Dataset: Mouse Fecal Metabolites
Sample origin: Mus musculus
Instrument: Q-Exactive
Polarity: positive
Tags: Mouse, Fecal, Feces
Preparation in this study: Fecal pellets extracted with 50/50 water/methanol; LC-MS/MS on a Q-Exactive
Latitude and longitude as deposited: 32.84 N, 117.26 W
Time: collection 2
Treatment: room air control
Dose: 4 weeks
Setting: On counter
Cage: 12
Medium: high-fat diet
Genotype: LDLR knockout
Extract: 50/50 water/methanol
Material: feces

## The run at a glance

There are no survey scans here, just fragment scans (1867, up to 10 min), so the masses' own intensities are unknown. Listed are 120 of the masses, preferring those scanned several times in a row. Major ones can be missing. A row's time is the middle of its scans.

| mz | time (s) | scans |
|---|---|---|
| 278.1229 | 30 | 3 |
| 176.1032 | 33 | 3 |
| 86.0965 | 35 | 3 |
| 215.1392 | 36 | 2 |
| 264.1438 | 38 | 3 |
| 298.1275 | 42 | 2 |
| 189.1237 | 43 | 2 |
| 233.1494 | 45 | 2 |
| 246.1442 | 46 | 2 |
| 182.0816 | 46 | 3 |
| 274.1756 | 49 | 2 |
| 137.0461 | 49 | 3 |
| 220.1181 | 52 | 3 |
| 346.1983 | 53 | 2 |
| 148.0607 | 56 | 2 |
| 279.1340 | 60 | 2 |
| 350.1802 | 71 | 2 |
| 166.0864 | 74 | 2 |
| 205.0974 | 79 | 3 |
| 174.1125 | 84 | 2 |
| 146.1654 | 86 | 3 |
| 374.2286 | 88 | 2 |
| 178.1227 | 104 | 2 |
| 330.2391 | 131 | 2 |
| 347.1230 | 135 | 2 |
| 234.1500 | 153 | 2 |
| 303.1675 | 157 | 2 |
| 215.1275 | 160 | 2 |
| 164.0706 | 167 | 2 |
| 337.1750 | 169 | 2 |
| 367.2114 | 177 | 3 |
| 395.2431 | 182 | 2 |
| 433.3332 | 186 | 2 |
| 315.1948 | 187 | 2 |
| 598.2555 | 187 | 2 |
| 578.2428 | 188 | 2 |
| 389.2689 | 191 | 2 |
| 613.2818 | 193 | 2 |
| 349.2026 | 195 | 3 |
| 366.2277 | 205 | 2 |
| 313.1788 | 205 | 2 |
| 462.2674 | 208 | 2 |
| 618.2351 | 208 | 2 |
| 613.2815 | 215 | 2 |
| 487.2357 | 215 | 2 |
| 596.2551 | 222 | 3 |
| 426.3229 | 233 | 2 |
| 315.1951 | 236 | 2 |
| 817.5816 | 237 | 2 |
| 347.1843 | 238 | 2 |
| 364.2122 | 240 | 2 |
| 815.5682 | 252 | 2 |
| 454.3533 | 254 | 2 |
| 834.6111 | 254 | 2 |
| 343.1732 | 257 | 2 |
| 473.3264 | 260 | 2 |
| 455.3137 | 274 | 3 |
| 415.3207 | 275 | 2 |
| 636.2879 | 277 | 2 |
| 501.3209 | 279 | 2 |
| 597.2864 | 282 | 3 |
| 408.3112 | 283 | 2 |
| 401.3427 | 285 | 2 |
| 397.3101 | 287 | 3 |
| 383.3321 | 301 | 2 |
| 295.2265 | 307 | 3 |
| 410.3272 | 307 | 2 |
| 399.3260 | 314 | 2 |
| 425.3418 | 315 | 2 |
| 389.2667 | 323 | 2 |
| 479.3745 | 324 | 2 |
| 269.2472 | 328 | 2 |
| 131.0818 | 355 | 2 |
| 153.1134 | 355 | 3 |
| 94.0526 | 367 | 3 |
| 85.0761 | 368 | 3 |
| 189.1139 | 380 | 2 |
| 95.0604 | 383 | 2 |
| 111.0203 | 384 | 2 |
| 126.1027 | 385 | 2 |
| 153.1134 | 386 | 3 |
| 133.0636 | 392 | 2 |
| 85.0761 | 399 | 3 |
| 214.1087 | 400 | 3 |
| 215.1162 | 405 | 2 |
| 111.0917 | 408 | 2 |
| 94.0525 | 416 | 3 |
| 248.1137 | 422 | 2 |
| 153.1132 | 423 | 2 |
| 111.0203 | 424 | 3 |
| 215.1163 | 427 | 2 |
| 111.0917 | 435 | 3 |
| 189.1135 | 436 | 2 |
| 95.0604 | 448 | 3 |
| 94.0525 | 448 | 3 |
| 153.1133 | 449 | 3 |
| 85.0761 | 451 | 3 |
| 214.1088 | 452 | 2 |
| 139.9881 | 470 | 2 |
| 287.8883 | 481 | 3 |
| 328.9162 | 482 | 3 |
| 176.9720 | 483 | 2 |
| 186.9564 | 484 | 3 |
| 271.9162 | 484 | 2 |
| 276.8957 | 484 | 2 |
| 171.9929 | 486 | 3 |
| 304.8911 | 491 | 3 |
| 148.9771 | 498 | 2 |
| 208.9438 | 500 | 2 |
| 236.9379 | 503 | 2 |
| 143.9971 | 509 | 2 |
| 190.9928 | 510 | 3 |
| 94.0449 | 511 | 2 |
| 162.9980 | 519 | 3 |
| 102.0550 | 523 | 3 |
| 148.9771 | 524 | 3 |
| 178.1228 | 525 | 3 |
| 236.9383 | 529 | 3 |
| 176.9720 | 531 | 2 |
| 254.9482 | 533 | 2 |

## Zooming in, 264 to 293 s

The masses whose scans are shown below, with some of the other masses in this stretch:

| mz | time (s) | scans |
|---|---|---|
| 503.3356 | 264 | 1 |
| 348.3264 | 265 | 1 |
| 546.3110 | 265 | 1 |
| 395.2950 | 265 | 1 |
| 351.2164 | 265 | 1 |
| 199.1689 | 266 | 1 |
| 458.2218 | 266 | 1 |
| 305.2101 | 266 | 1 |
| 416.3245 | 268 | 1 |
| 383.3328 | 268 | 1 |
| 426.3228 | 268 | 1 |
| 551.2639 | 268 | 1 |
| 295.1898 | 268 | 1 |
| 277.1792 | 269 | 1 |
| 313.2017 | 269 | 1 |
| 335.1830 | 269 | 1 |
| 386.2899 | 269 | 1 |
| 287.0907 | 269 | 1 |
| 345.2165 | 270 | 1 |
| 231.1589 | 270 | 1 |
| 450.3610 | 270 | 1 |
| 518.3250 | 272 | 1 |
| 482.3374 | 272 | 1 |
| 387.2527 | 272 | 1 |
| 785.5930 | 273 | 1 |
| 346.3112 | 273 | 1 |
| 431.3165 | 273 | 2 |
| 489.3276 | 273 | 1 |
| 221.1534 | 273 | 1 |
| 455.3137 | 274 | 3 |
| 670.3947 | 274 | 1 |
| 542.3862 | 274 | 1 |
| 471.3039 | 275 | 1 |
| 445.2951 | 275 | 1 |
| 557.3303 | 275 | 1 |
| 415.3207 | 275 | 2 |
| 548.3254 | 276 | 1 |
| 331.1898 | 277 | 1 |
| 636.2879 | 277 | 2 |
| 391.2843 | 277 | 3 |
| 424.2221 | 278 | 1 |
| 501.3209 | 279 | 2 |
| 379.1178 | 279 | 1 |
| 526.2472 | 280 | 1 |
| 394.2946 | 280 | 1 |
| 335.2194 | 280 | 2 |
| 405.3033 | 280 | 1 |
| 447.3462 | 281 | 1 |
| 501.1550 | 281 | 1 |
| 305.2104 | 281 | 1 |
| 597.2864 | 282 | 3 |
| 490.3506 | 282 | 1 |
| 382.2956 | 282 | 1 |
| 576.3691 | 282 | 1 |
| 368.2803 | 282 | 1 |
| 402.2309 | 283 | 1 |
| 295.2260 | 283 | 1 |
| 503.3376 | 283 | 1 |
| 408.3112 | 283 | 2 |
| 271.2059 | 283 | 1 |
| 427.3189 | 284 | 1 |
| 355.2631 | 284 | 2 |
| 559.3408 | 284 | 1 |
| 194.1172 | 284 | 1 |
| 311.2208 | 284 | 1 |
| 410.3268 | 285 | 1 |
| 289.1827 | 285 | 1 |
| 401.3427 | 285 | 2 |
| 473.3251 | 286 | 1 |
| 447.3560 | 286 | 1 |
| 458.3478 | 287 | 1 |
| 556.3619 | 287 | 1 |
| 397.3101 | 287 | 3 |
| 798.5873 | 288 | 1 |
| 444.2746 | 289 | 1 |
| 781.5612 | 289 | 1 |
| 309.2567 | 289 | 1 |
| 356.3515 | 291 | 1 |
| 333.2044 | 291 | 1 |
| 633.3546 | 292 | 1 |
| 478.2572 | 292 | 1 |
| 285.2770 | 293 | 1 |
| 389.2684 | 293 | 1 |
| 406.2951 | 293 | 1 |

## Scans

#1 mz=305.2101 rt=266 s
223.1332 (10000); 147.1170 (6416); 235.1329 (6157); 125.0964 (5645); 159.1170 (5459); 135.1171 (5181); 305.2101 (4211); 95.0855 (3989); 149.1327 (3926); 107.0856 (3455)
The ion is C19H29O3+. Confidence 1.00.
Peak assignments:
  95.0855 = C7H11+
  107.0856 = C8H11+
  125.0964 = C8H13O+
  135.1171 = C10H15+
  147.1170 = C11H15+
  149.1327 = C11H17+
  159.1170 = C12H15+
  223.1332 = C13H19O3+ (loss of C6H10)
  235.1329 = C14H19O3+ (loss of C5H10)
  305.2101 = C19H29O3+ (precursor)

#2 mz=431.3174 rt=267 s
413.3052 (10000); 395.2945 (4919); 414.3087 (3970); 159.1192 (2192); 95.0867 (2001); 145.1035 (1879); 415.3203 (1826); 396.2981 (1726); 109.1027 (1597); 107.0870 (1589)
The ion is C27H43O4+. This scan alone may not settle the call.

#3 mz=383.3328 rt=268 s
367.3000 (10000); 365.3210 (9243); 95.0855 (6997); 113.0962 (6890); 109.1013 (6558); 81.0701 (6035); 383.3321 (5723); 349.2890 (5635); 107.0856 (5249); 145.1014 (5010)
The ion is C27H43O+. Confidence 1.00. Class: Steroids and steroid derivatives.
Peak assignments:
  81.0701 = C6H9+
  95.0855 = C7H11+
  107.0856 = C8H11+
  109.1013 = C8H13+
  113.0962 = C7H13O+
  145.1014 = C11H13+
  349.2890 = C26H37+
  365.3210 = C27H41+ (loss of H2O)
  367.3000 = C26H39O+ (loss of CH4)
  383.3321 = C27H43O+ (precursor)

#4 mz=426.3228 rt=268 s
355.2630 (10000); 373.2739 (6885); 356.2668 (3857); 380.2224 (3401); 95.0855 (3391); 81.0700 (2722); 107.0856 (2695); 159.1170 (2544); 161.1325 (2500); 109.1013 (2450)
[M+NH4]+ of C24H40O5: cholic acid, CC(CCC(=O)O)C1CCC2C3C(O)CC4CC(O)CCC4(C)C3CC(O)C12C, or an isomer much like it. Confidence 0.95.
Candidates for C24H40O5 [M+NH4]+, with the chance of each:
  cholic acid, CC(CCC(=O)O)C1CCC2C3C(O)CC4CC(O)CCC4(C)C3CC(O)C12C: 0.43
  Muricholic acid, CC(CCC(=O)O)C1CCC2C3C(O)C(O)C4CC(O)CCC4(C)C3CCC12C: 0.10
  CC(CCC(=O)O)C1C(O)CC2C3C(O)CC4CCCCC4(C)C3CC(O)C21C: 0.07
  CC(CCC(=O)O)C1CC(O)C2C3CCC4CC(O)CCC4(C)C3C(O)CC12C: 0.05
  1,3,12-Trihydroxycholan-24-oic acid, CC(CCC(=O)O)C1CCC2C3CCC4CC(O)CC(O)C4(C)C3CC(O)C12C: 0.04
  not listed: 0.31
Peak assignments:
  81.0700 = C6H9+
  95.0855 = C7H11+
  107.0856 = C8H11+
  109.1013 = C8H13+
  159.1170 = C12H15+
  161.1325 = C12H17+
  355.2630 = C24H35O2+
  373.2739 = C24H37O3+ (loss of 2 H2O + NH3)

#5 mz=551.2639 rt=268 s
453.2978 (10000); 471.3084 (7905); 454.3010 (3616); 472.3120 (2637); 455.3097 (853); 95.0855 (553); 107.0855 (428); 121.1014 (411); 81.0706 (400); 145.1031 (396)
C27H44NaO8S+; most likely C27H44O8S as [M+Na]+. No structure assigned. Confidence 0.90. Class: Steroids and steroid derivatives.
Peak assignments:
  81.0706 = C6H9+
  95.0855 = C7H11+
  107.0855 = C8H11+
  121.1014 = C9H13+
  453.2978 = C27H42NaO4+ (loss of H2O4S)
  471.3084 = C27H44NaO5+ (loss of SO3)

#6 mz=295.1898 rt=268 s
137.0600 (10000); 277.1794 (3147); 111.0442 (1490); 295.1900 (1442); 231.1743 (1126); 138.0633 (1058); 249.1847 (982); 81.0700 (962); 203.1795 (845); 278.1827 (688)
The ion is C17H27O4+. Confidence 0.99.
Peak assignments:
  81.0700 = C6H9+
  111.0442 = C6H7O2+
  137.0600 = C8H9O2+
  203.1795 = C15H23+ (loss of C2H4O4)
  231.1743 = C16H23O+ (loss of CH2O2 + H2O)
  249.1847 = C16H25O2+ (loss of CH2O2)
  277.1794 = C17H25O3+ (loss of H2O)
  295.1900 = C17H27O4+ (precursor)

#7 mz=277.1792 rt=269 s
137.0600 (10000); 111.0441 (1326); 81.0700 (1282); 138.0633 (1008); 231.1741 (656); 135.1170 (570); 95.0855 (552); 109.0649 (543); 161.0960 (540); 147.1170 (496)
The ion is C17H25O3+. Confidence 1.00.
Peak assignments:
  81.0700 = C6H9+
  95.0855 = C7H11+
  109.0649 = C7H9O+
  111.0441 = C6H7O2+
  135.1170 = C10H15+
  137.0600 = C8H9O2+
  147.1170 = C11H15+
  161.0960 = C11H13O+
  231.1741 = C16H23O+ (loss of CH2O2)

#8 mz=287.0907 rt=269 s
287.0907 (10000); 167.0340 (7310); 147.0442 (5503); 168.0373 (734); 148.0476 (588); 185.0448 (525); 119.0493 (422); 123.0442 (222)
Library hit: Sakuranetin; C16H14O5; [M+H]+; COc1cc(O)c2c(c1)OC(c1ccc(O)cc1)CC2=O. Isomers are not excluded. Belongs to Flavonoids.
Peak assignments:
  119.0493 = C8H7O+
  123.0442 = C7H7O2+
  147.0442 = C9H7O2+
  167.0340 = C8H7O4+
  287.0907 = C16H15O5+ (precursor)

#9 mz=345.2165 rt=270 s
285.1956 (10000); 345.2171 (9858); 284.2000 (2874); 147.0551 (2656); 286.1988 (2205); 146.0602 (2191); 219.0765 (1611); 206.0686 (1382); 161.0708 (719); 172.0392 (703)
C20H29N2O3+; most likely C20H28N2O3 as [M+H]+. No structure assigned. Confidence 0.86.
Peak assignments:
  146.0602 = C9H8NO+
  147.0551 = C8H7N2O+
  161.0708 = C9H9N2O+
  172.0392 = C10H6NO2+
  206.0686 = C10H10N2O3+•
  219.0765 = C11H11N2O3+
  284.2000 = C19H26NO+ (loss of CH3NO2)
  285.1956 = C18H25N2O+ (loss of C2H4O2)
  345.2171 = C20H29N2O3+ (precursor)

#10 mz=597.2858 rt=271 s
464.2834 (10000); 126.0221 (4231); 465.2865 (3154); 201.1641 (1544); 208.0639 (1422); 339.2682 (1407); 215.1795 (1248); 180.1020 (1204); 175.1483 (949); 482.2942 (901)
[M+NH4]+ of C26H45NO9S2: Taurochenodeoxycholic acid 3-sulfate, CC(CCC(=O)NCCS(=O)(=O)O)C1CCC2C3C(O)CC4CC(OS(=O)(=O)O)CCC4(C)C3CCC12C, or an isomer much like it. Confidence 0.91. Class: Steroids and steroid derivatives.
Candidates for C26H45NO9S2 [M+NH4]+, with the chance of each:
  Taurochenodeoxycholic acid 3-sulfate, CC(CCC(=O)NCCS(=O)(=O)O)C1CCC2C3C(O)CC4CC(OS(=O)(=O)O)CCC4(C)C3CCC12C: 0.38
  Taurochenodeoxycholic acid 7-sulfate, CC(CCC(=O)NCCS(=O)(=O)O)C1CCC2C3C(OS(=O)(=O)O)CC4CC(O)CCC4(C)C3CCC12C: 0.12
  taurodeoxycholic acid 3-sulfate, CC(CCC(=O)NCCS(=O)(=O)O)C1CCC2C3CCC4CC(OS(=O)(=O)O)CCC4(C)C3CC(O)C12C: 0.09
  not listed: 0.41
Peak assignments:
  126.0221 = C2H8NO3S+
  175.1483 = C13H19+
  180.1020 = C10H14NO2+
  201.1641 = C15H21+
  208.0639 = C7H14NO4S+
  215.1795 = C16H23+
  339.2682 = C24H35O+
  482.2942 = C23H48NO5S2+

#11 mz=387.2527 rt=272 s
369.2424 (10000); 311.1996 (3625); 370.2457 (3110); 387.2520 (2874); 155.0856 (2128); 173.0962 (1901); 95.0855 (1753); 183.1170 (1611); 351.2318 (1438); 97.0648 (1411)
The ion is C24H35O4+. Confidence 1.00. Class: Steroids and steroid derivatives.
Candidates, with the chance of each:
  12alpha-hydroxy-3-oxochola-4,6-dien-24-oate, CC(CCC(=O)O)C1CCC2C3C=CC4=CC(=O)CCC4(C)C3CC(O)C12C as [M+H]+: 0.30
  7alpha,12alpha-dihydroxy-3-oxochol-4-en-24-oate, CC(CCC(=O)O)C1CCC2C3C(O)CC4=CC(=O)CCC4(C)C3CC(O)C12C as [M+H-H2O]+: 0.05
  not listed: 0.65
Peak assignments:
  95.0855 = C7H11+
  97.0648 = C6H9O+
  155.0856 = C12H11+
  173.0962 = C12H13O+
  183.1170 = C14H15+
  311.1996 = C21H27O2+ (loss of C3H8O2)
  351.2318 = C24H31O2+ (loss of 2 H2O)
  369.2424 = C24H33O3+ (loss of H2O)
  387.2520 = C24H35O4+ (precursor)

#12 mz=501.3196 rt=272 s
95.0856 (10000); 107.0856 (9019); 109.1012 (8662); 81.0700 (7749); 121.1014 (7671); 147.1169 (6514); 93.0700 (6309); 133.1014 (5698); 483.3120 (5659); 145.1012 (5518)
The ion is C30H45O6+. Confidence 0.99.
Peak assignments:
  81.0700 = C6H9+
  93.0700 = C7H9+
  95.0856 = C7H11+
  107.0856 = C8H11+
  109.1012 = C8H13+
  121.1014 = C9H13+
  133.1014 = C10H13+
  145.1012 = C11H13+
  147.1169 = C11H15+
  483.3120 = C30H43O5+ (loss of H2O)

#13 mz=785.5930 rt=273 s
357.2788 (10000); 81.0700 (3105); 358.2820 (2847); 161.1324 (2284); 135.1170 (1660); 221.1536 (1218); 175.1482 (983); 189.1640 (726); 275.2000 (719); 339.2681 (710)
The ion is C48H81O8+. Confidence 1.00. Class: Steroids and steroid derivatives.
Peak assignments:
  81.0700 = C6H9+
  135.1170 = C10H15+
  161.1324 = C12H17+
  175.1482 = C13H19+
  189.1640 = C14H21+
  221.1536 = C14H21O2+
  275.2000 = C18H27O2+
  339.2681 = C24H35O+
  357.2788 = C24H37O2+

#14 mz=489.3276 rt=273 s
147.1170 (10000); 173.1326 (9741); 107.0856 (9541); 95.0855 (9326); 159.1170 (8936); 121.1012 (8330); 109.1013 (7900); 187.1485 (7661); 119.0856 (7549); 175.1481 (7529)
By mass alone: 173.1326 C13H17+, 159.1170 C12H15+, 147.1170 C11H15+, 121.1012 C9H13+, 119.0856 C9H11+, 109.1013 C8H13+, 107.0856 C8H11+, 95.0855 C7H11+.

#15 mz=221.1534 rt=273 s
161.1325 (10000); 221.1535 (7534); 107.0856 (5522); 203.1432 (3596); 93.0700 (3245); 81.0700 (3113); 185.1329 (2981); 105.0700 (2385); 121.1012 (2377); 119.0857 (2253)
The ion is C14H21O2+. Confidence 1.00.
Peak assignments:
  81.0700 = C6H9+
  93.0700 = C7H9+
  105.0700 = C8H9+
  107.0856 = C8H11+
  119.0857 = C9H11+
  121.1012 = C9H13+
  161.1325 = C12H17+ (loss of C2H4O2)
  185.1329 = C14H17+ (loss of 2 H2O)
  203.1432 = C14H19O+ (loss of H2O)
  221.1535 = C14H21O2+ (precursor)

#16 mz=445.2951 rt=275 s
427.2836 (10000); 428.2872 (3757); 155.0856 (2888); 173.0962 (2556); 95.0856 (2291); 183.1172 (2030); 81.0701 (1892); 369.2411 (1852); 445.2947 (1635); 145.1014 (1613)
The ion is C27H41O5+. Confidence 1.00. Class: Steroids and steroid derivatives.
Peak assignments:
  81.0701 = C6H9+
  95.0856 = C7H11+
  145.1014 = C11H13+
  155.0856 = C12H11+
  173.0962 = C12H13O+
  183.1172 = C14H15+
  369.2411 = C24H33O3+ (loss of C3H8O2)
  427.2836 = C27H39O4+ (loss of H2O)
  445.2947 = C27H41O5+ (precursor)

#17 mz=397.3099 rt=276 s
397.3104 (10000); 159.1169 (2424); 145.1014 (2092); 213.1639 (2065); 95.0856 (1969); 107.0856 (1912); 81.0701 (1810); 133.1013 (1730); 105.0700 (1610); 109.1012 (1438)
The ion is C27H41O2+. Confidence 1.00. Class: Steroids and steroid derivatives.
Peak assignments:
  81.0701 = C6H9+
  95.0856 = C7H11+
  105.0700 = C8H9+
  107.0856 = C8H11+
  109.1012 = C8H13+
  133.1013 = C10H13+
  145.1014 = C11H13+
  159.1169 = C12H15+
  213.1639 = C16H21+
  397.3104 = C27H41O2+ (precursor)

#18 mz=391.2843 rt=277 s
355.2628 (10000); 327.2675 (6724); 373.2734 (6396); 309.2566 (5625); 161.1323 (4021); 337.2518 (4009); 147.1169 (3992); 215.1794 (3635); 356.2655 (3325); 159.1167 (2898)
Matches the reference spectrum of 12-Ketolithocholic acid. Formula C24H38O4, ion [M+H]+, structure CC(CCC(=O)O)C1CCC2C3CCC4CC(O)CCC4(C)C3CC(=O)C12C. A positional isomer or stereoisomer could give the same spectrum. Class: Steroids and steroid derivatives.
Peak assignments:
  147.1169 = C11H15+
  159.1167 = C12H15+
  161.1323 = C12H17+
  215.1794 = C16H23+
  309.2566 = C23H33+
  327.2675 = C23H35O+ (loss of CH2O2 + H2O)
  337.2518 = C24H33O+ (loss of 3 H2O)
  355.2628 = C24H35O2+ (loss of 2 H2O)
  373.2734 = C24H37O3+ (loss of H2O)

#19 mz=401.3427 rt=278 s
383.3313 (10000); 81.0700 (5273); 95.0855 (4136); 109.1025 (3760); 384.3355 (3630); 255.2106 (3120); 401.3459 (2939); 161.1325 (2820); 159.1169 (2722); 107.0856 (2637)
The ion is best explained as C27H45O2+.
Peak assignments:
  81.0700 = C6H9+
  95.0855 = C7H11+
  107.0856 = C8H11+
  159.1169 = C12H15+
  161.1325 = C12H17+
  255.2106 = C19H27+
  383.3313 = C27H43O+ (loss of H2O)
  401.3459 = C27H45O2+ (precursor)

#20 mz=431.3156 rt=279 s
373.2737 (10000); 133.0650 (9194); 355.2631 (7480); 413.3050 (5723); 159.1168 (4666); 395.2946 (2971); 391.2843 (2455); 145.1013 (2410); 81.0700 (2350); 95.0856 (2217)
The ion is C27H43O4+. Confidence 0.99. Class: Steroids and steroid derivatives.
Peak assignments:
  81.0700 = C6H9+
  95.0856 = C7H11+
  133.0650 = C9H9O+
  145.1013 = C11H13+
  159.1168 = C12H15+
  355.2631 = C24H35O2+ (loss of C3H8O2)
  373.2737 = C24H37O3+ (loss of C3H6O)
  391.2843 = C24H39O4+ (loss of C3H4)
  395.2946 = C27H39O2+ (loss of 2 H2O)
  413.3050 = C27H41O3+ (loss of H2O)

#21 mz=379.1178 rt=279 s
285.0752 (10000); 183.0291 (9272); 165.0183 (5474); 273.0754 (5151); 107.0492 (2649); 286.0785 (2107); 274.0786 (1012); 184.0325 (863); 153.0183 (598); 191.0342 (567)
C22H19O6+; most likely C22H18O6 as [M+H]+. No structure assigned. Confidence 1.00.
Candidates for C22H18O6 [M+H]+, with the chance of each:
  Phelligrin A, O=C1CC(c2ccc(O)cc2)Oc2cc(O)c(Cc3ccccc3O)c(O)c21: 0.13
  O=C1CC(c2ccc(O)cc2)Oc2c(Cc3ccccc3O)c(O)cc(O)c21 (in silico): 0.04
  not listed: 0.83
Peak assignments:
  107.0492 = C7H7O+
  153.0183 = C7H5O4+
  165.0183 = C8H5O4+
  183.0291 = C8H7O5+
  191.0342 = C10H7O4+
  273.0754 = C15H13O5+
  285.0752 = C16H13O5+ (loss of C6H6O)

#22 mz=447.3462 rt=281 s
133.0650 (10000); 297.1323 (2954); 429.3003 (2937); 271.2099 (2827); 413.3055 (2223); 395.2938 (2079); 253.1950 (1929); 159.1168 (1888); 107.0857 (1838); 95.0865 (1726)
The ion is C28H47O4+. Confidence 0.93.
Peak assignments:
  95.0865 = C7H11+
  107.0857 = C8H11+
  133.0650 = C9H9O+
  159.1168 = C12H15+
  395.2938 = C27H39O2+
  413.3055 = C27H41O3+

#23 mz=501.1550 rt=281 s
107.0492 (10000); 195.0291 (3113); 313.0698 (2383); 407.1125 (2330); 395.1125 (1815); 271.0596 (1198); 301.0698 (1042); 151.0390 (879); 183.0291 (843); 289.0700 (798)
C29H25O8+; most likely C29H24O8 as [M+H]+. No structure assigned. Confidence 0.97. Class: Diarylheptanoids.
Candidates for C29H24O8 [M+H]+, with the chance of each:
  gericudranin D, O=C1c2c(O)c(Cc3ccc(O)cc3)c(O)c(Cc3ccc(O)cc3)c2OC(c2ccc(O)cc2)C1O: 0.13
  not listed: 0.87
Peak assignments:
  107.0492 = C7H7O+
  151.0390 = C8H7O3+
  183.0291 = C8H7O5+
  195.0291 = C9H7O5+
  271.0596 = C15H11O5+
  289.0700 = C15H13O6+
  301.0698 = C16H13O6+
  313.0698 = C17H13O6+
  395.1125 = C22H19O7+
  407.1125 = C23H19O7+ (loss of C6H6O)

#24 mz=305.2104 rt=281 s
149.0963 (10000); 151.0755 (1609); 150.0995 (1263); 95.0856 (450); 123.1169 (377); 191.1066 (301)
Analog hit: 5'-Carboxy-alpha-chromanol | Cc1c(C)c2c(c(C)c1O)CCC(C)(CCCC(C)C(=O)O)O2 | [M+H]+ | delta -15.9949 | -O. 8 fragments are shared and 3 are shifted. So [M+H]+ of C19H28O3. Probably one oxygen fewer (a deoxy form); the site is not known. The formula is firmer than the structure.
Peak assignments:
  95.0856 = C7H11+
  123.1169 = C9H15+
  149.0963 = C10H13O+

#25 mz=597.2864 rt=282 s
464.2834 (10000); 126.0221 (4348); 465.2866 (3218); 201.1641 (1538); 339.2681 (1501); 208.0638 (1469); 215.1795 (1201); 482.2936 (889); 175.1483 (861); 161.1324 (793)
[M+NH4]+ of C26H45NO9S2: Taurochenodeoxycholic acid 3-sulfate, CC(CCC(=O)NCCS(=O)(=O)O)C1CCC2C3C(O)CC4CC(OS(=O)(=O)O)CCC4(C)C3CCC12C, or an isomer much like it. Confidence 0.91. Class: Steroids and steroid derivatives.
Candidates for C26H45NO9S2 [M+NH4]+, with the chance of each:
  Taurochenodeoxycholic acid 3-sulfate, CC(CCC(=O)NCCS(=O)(=O)O)C1CCC2C3C(O)CC4CC(OS(=O)(=O)O)CCC4(C)C3CCC12C: 0.38
  Taurochenodeoxycholic acid 7-sulfate, CC(CCC(=O)NCCS(=O)(=O)O)C1CCC2C3C(OS(=O)(=O)O)CC4CC(O)CCC4(C)C3CCC12C: 0.12
  taurodeoxycholic acid 3-sulfate, CC(CCC(=O)NCCS(=O)(=O)O)C1CCC2C3CCC4CC(OS(=O)(=O)O)CCC4(C)C3CC(O)C12C: 0.09
  not listed: 0.41
Peak assignments:
  126.0221 = C2H8NO3S+
  161.1324 = C12H17+
  175.1483 = C13H19+
  201.1641 = C15H21+
  208.0638 = C7H14NO4S+
  215.1795 = C16H23+
  339.2681 = C24H35O+

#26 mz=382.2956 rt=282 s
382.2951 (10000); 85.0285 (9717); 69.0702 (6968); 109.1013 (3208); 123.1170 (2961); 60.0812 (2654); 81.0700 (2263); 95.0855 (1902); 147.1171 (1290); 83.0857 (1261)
The ion is C22H40NO4+. Confidence 1.00.
Peak assignments:
  60.0812 = C3H10N+
  69.0702 = C5H9+
  81.0700 = C6H9+
  83.0857 = C6H11+
  85.0285 = C4H5O2+
  95.0855 = C7H11+
  109.1013 = C8H13+
  123.1170 = C9H15+
  147.1171 = C11H15+
  382.2951 = C22H40NO4+ (precursor)

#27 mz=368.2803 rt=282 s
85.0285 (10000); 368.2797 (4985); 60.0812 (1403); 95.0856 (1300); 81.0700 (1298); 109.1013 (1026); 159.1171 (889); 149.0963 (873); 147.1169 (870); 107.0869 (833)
The ion is C21H38NO4+. Confidence 1.00. Class: Fatty Acyls.
Peak assignments:
  60.0812 = C3H10N+
  81.0700 = C6H9+
  85.0285 = C4H5O2+
  95.0856 = C7H11+
  109.1013 = C8H13+
  147.1169 = C11H15+
  149.0963 = C10H13O+
  159.1171 = C12H15+
  368.2797 = C21H38NO4+ (precursor)

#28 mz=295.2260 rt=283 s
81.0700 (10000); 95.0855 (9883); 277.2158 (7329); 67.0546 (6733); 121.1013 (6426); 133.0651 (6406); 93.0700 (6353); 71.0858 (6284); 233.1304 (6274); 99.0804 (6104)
The ion is C18H31O3+. Confidence 1.00.
Peak assignments:
  67.0546 = C5H7+
  71.0858 = C5H11+
  81.0700 = C6H9+
  93.0700 = C7H9+
  95.0855 = C7H11+
  99.0804 = C6H11O+
  121.1013 = C9H13+
  133.0651 = C9H9O+
  277.2158 = C18H29O2+ (loss of H2O)

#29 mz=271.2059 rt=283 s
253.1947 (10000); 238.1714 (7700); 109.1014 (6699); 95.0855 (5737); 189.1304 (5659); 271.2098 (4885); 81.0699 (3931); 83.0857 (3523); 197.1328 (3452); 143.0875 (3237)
The ion is C19H27O+. Confidence 1.00.
Peak assignments:
  81.0699 = C6H9+
  83.0857 = C6H11+
  95.0855 = C7H11+
  109.1014 = C8H13+
  197.1328 = C15H17+ (loss of C4H10O)
  238.1714 = C18H22+•
  253.1947 = C19H25+ (loss of H2O)

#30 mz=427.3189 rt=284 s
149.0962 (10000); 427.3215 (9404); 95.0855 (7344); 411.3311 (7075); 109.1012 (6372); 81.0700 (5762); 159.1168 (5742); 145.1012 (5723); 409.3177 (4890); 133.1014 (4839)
The ion is C28H43O3+. Confidence 1.00.
Peak assignments:
  81.0700 = C6H9+
  95.0855 = C7H11+
  109.1012 = C8H13+
  133.1014 = C10H13+
  145.1012 = C11H13+
  149.0962 = C10H13O+
  159.1168 = C12H15+
  427.3215 = C28H43O3+ (precursor)

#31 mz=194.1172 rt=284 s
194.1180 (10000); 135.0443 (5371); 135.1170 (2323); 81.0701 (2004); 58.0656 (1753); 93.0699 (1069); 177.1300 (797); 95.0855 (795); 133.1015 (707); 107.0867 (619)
The ion is C11H16NO2+. Confidence 1.00.
Peak assignments:
  58.0656 = C3H8N+
  81.0701 = C6H9+
  93.0699 = C7H9+
  95.0855 = C7H11+ (loss of C4H5NO2)
  107.0867 = C8H11+ (loss of C3H5NO2)
  133.1015 = C10H13+ (loss of CH3NO2)
  135.0443 = C8H7O2+ (loss of C3H9N)
  135.1170 = C10H15+ (loss of CHNO2)
  194.1180 = C11H16NO2+ (precursor)

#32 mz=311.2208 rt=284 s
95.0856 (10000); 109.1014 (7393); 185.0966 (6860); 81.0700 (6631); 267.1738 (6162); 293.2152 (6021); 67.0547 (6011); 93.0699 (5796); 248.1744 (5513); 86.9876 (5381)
The ion is C18H31O4+. Confidence 0.97.
Peak assignments:
  67.0547 = C5H7+
  81.0700 = C6H9+
  93.0699 = C7H9+
  95.0856 = C7H11+
  109.1014 = C8H13+

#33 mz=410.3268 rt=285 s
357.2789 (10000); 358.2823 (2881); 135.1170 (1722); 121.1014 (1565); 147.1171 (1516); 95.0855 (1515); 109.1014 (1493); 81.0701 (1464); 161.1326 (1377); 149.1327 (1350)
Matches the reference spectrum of ChenoDeoxyCholic acid. Formula C24H40O4, ion [M+NH4]+, structure CC(CCC(=O)O)C1CCC2C3C(O)CC4CC(O)CCC4(C)C3CCC12C. Alternative with the same formula: Deoxycholic acid (CC(CCC(=O)O)C1CCC2C3CCC4CC(O)CCC4(C)C3CC(O)C12C).
Peak assignments:
  81.0701 = C6H9+
  95.0855 = C7H11+
  109.1014 = C8H13+
  121.1014 = C9H13+
  135.1170 = C10H15+
  147.1171 = C11H15+
  149.1327 = C11H17+
  161.1326 = C12H17+
  357.2789 = C24H37O2+ (loss of 2 H2O + NH3)

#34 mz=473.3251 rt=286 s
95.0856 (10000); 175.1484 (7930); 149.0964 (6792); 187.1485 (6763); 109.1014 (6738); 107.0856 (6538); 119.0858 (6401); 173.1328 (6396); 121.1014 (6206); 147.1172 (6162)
C29H45O5+; most likely C29H44O5 as [M+H]+. No structure assigned. Confidence 0.90.
Peak assignments:
  95.0856 = C7H11+
  107.0856 = C8H11+
  109.1014 = C8H13+
  119.0858 = C9H11+
  121.1014 = C9H13+
  147.1172 = C11H15+
  149.0964 = C10H13O+
  173.1328 = C13H17+
  175.1484 = C13H19+
  187.1485 = C14H19+

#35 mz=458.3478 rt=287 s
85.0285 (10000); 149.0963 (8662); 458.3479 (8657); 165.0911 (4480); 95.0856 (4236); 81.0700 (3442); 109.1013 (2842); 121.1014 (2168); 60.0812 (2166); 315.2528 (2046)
CAR 18:1;O2, C25H47NO6, [M+H]+; acylcarnitine by its class-specific fragments.
Peak assignments:
  60.0812 = C3H10N+
  81.0700 = C6H9+
  85.0285 = C4H5O2+
  95.0856 = C7H11+
  109.1013 = C8H13+
  121.1014 = C9H13+
  149.0963 = C10H13O+
  165.0911 = C10H13O2+
  315.2528 = C18H35O4+
  458.3479 = C25H48NO6+ (precursor)

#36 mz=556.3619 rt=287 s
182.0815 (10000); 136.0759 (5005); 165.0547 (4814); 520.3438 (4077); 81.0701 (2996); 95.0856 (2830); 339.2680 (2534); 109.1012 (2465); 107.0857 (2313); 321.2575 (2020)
[M+H]+ of C33H49NO6: Tyr-DCA, CC(CCC(=O)NC(Cc1ccc(O)cc1)C(=O)O)C1CCC2C3CCC4CC(O)CCC4(C)C3CC(O)C12C, or an isomer much like it. Confidence 0.95. Class: Steroids and steroid derivatives.
Candidates for C33H49NO6 [M+H]+, with the chance of each:
  Tyr-DCA, CC(CCC(=O)NC(Cc1ccc(O)cc1)C(=O)O)C1CCC2C3CCC4CC(O)CCC4(C)C3CC(O)C12C: 0.43
  Tyr-CDCA, CC(CCC(=O)NC(Cc1ccc(O)cc1)C(=O)O)C1CCC2C3C(O)CC4CC(O)CCC4(C)C3CCC12C: 0.08
  not listed: 0.49
Peak assignments:
  81.0701 = C6H9+
  95.0856 = C7H11+
  107.0857 = C8H11+
  109.1012 = C8H13+
  136.0759 = C8H10NO+
  165.0547 = C9H9O3+
  182.0815 = C9H12NO3+
  321.2575 = C24H33+
  339.2680 = C24H35O+
  520.3438 = C33H46NO4+ (loss of 2 H2O)

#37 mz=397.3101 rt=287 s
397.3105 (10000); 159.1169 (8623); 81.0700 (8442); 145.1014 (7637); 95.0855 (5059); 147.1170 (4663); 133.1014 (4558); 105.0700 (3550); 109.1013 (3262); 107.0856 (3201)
The ion is C27H41O2+. Confidence 1.00. Class: Steroids and steroid derivatives.
Candidates, with the chance of each:
  3beta,7alpha-Dihydroxy-5-cholestenoate, CC(CCCC(C)C1CCC2C3C(O)C=C4CC(O)CCC4(C)C3CCC12C)C(=O)O as [M+H-2H2O]+: 0.22
  CC(CCCC(C)C1CCC2C3C=CC4=CC(O)CCC4(C)C3CCC12C)C(=O)O as [M+H-H2O]+: 0.04
  3beta,4beta-dihydroxycholest-5-en-26-oate, CC(CCCC(C)C1CCC2C3CC=C4C(O)C(O)CCC4(C)C3CCC12C)C(=O)O as [M+H-2H2O]+: 0.04
  not listed: 0.70
Peak assignments:
  81.0700 = C6H9+
  95.0855 = C7H11+
  105.0700 = C8H9+
  107.0856 = C8H11+
  109.1013 = C8H13+
  133.1014 = C10H13+
  145.1014 = C11H13+
  147.1170 = C11H15+
  159.1169 = C12H15+
  397.3105 = C27H41O2+ (precursor)

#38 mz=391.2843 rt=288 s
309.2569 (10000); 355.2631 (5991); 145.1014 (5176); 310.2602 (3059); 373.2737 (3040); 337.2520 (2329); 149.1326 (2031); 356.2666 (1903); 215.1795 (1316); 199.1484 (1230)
[M+H]+ of 12-Ketolithocholic acid (C24H38O4); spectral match. C1CC2CC(O)CCC2(C)C2CC(=O)C3(C)C(C(C)CCC(=O)O)CCC3C12 A positional isomer or stereoisomer could give the same spectrum.
Peak assignments:
  145.1014 = C11H13+
  149.1326 = C11H17+
  199.1484 = C15H19+
  215.1795 = C16H23+
  309.2569 = C23H33+
  337.2520 = C24H33O+ (loss of 3 H2O)
  355.2631 = C24H35O2+ (loss of 2 H2O)
  373.2737 = C24H37O3+ (loss of H2O)

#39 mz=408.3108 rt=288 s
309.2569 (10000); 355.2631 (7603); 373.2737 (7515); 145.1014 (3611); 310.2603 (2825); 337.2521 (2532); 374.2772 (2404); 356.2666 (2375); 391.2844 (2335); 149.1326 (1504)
[M+NH4]+ of C24H38O4. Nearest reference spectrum 12-Ketolithocholic acid, CC(CCC(=O)O)C1CCC2C3CCC4CC(O)CCC4(C)C3CC(=O)C12C; the fit is partial, so an isomer is as likely.
Peak assignments:
  145.1014 = C11H13+
  149.1326 = C11H17+
  309.2569 = C23H33+
  337.2521 = C24H33O+
  355.2631 = C24H35O2+ (loss of 2 H2O + NH3)
  373.2737 = C24H37O3+ (loss of H2O + NH3)
  391.2844 = C24H39O4+ (loss of NH3)

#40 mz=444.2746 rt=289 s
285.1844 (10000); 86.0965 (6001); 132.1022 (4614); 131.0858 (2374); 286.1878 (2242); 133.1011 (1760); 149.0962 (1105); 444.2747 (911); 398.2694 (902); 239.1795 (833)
C26H38NO5+; most likely C26H37NO5 as [M+H]+. No structure assigned. Confidence 0.86. Class: Prenol lipids.
Candidates for C26H37NO5 [M+H]+, with the chance of each:
  CCC(C)C(NC(=O)C(C)c1ccc2c(c1)CCC1C(C)(C(=O)O)CCCC21C)C(=O)O (in silico): 0.10
  not listed: 0.90
Peak assignments:
  86.0965 = C5H12N+
  131.0858 = C10H11+
  132.1022 = C6H14NO2+
  133.1011 = C10H13+
  149.0962 = C10H13O+
  239.1795 = C18H23+
  285.1844 = C19H25O2+
  398.2694 = C25H36NO3+ (loss of CH2O2)
  444.2747 = C26H38NO5+ (precursor)

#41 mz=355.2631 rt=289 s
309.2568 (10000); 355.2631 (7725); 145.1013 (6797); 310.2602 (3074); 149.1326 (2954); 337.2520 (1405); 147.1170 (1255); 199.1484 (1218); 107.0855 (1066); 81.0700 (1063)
Appears at about the same time as scan 39, and together they fit one molecule, C24H38O4, as [M+NH4]+ there and [M+H-2H2O]+ here. That would make the ion C24H35O2+.
Peak assignments:
  81.0700 = C6H9+
  107.0855 = C8H11+
  145.1013 = C11H13+
  147.1170 = C11H15+
  149.1326 = C11H17+
  199.1484 = C15H19+
  309.2568 = C23H33+ (loss of CH2O2)
  337.2520 = C24H33O+ (loss of H2O)
  355.2631 = C24H35O2+ (precursor)

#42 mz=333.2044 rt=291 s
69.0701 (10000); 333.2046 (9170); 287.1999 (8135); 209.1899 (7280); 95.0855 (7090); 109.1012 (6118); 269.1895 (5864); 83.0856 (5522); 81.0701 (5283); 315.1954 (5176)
The ion is C20H29O4+. Confidence 1.00.
Peak assignments:
  69.0701 = C5H9+
  81.0701 = C6H9+
  83.0856 = C6H11+
  95.0855 = C7H11+
  109.1012 = C8H13+
  209.1899 = C14H25O+
  269.1895 = C19H25O+ (loss of CH2O2 + H2O)
  287.1999 = C19H27O2+ (loss of CH2O2)
  315.1954 = C20H27O3+ (loss of H2O)
  333.2046 = C20H29O4+ (precursor)

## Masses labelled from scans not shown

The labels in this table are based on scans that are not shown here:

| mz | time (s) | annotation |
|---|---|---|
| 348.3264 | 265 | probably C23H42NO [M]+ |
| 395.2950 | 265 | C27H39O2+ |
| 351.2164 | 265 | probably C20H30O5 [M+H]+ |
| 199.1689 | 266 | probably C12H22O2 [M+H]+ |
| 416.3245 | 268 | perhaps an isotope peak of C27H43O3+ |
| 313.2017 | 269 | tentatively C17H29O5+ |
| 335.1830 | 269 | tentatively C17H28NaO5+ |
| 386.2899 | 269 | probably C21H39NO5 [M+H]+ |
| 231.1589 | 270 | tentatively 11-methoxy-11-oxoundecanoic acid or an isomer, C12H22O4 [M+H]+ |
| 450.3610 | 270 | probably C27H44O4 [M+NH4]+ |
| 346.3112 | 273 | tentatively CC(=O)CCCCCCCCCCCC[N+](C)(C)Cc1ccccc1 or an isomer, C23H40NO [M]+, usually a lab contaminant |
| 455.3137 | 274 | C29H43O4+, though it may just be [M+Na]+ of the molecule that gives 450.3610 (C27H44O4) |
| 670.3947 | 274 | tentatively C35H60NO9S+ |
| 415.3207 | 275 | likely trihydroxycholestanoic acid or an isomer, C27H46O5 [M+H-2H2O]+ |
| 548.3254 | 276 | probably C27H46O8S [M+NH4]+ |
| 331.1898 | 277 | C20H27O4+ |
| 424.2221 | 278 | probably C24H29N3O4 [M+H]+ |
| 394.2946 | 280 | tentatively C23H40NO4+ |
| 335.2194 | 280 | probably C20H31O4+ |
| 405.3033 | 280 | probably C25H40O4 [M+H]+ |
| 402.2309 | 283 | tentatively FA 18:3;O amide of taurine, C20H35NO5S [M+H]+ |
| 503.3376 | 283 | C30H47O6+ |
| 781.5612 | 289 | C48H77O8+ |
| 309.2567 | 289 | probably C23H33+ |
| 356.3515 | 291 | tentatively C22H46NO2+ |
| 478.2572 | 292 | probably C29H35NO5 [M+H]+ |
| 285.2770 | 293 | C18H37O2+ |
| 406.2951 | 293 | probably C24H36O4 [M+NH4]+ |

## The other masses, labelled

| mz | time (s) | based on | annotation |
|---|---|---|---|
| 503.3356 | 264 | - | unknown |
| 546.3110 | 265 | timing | probably [M+NH4]+ of the molecule that gives 551.2639 (C27H44O8S) |
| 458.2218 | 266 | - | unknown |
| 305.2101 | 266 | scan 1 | C19H29O3+ |
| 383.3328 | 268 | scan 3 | C27H43O+ |
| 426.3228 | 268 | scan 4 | cholic acid or an isomer, C24H40O5 [M+NH4]+ |
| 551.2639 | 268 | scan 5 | probably C27H44O8S [M+Na]+ |
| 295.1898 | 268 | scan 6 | C17H27O4+ |
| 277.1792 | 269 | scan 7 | C17H25O3+ |
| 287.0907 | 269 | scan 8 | putatively Sakuranetin, C16H14O5 [M+H]+ |
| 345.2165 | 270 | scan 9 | probably C20H28N2O3 [M+H]+ |
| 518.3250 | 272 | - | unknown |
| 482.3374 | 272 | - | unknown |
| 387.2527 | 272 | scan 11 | C24H35O4+ |
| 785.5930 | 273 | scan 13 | C48H81O8+ |
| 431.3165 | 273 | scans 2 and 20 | probably C27H43O4+ |
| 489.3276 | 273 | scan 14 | unknown |
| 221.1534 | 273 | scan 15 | C14H21O2+ |
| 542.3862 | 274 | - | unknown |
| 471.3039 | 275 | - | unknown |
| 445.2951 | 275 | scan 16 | C27H41O5+ |
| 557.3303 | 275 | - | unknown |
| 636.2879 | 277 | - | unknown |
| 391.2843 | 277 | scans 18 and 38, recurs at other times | putatively 12-Ketolithocholic acid, C24H38O4 [M+H]+ (perhaps background, or a peak's tail) |
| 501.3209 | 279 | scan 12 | C30H45O6+ |
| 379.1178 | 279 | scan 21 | probably C22H18O6 [M+H]+ |
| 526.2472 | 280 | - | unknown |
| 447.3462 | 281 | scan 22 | C28H47O4+ |
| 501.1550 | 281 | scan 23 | probably C29H24O8 [M+H]+ |
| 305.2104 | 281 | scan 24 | probably C19H28O3 [M+H]+ |
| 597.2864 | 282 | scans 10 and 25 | Taurochenodeoxycholic acid 3-sulfate or an isomer, C26H45NO9S2 [M+NH4]+ |
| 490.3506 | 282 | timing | probably [M+NH4]+ of the molecule that gives 473.3251 (C29H44O5) |
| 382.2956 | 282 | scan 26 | C22H40NO4+ |
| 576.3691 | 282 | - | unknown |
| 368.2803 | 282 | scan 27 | C21H38NO4+ |
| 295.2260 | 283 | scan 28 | C18H31O3+ |
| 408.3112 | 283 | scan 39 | tentatively 12-Ketolithocholic acid or an isomer, C24H38O4 [M+NH4]+ |
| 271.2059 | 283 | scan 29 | C19H27O+ |
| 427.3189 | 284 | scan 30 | C28H43O3+ |
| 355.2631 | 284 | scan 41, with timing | probably [M+H-2H2O]+ of the molecule that gives 408.3112 (tentatively 12-Ketolithocholic acid or an isomer) |
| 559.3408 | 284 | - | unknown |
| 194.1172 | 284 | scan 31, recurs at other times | C11H16NO2+ (perhaps background, or a peak's tail) |
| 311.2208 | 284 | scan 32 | C18H31O4+ |
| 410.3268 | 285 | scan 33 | putatively ChenoDeoxyCholic acid or an isomer, C24H40O4 [M+NH4]+ |
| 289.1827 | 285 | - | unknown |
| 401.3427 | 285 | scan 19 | C27H45O2+ |
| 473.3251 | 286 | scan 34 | probably C29H44O5 [M+H]+ |
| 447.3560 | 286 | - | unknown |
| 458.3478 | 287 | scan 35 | CAR 18:1;O2, C25H47NO6 [M+H]+ |
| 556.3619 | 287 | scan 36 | Tyr-DCA or an isomer, C33H49NO6 [M+H]+ |
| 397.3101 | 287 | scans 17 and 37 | C27H41O2+ |
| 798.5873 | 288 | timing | probably [2M+NH4]+ of the molecule that gives 408.3112 (tentatively 12-Ketolithocholic acid or an isomer) |
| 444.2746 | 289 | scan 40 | probably C26H37NO5 [M+H]+ |
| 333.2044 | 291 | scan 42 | C20H29O4+ |
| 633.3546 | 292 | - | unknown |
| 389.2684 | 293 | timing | probably [M+H]+ of the molecule that gives 406.2951 (C24H36O4) |

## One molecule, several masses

- At 268 s, 2 masses probably come from one molecule, C27H44O8S: 551.2639 [M+Na]+ and 546.3110 [M+NH4]+.
- At 283 s, 3 masses probably come from one molecule, tentatively 12-Ketolithocholic acid or an isomer (C24H38O4): 408.3112 [M+NH4]+, 355.2631 [M+H-2H2O]+ and 798.5873 [2M+NH4]+.
- At 286 s, 2 masses probably come from one molecule, C29H44O5: 473.3251 [M+H]+ and 490.3506 [M+NH4]+.
- At 293 s, 2 masses probably come from one molecule, C24H36O4: 406.2951 [M+NH4]+ and 389.2684 [M+H]+.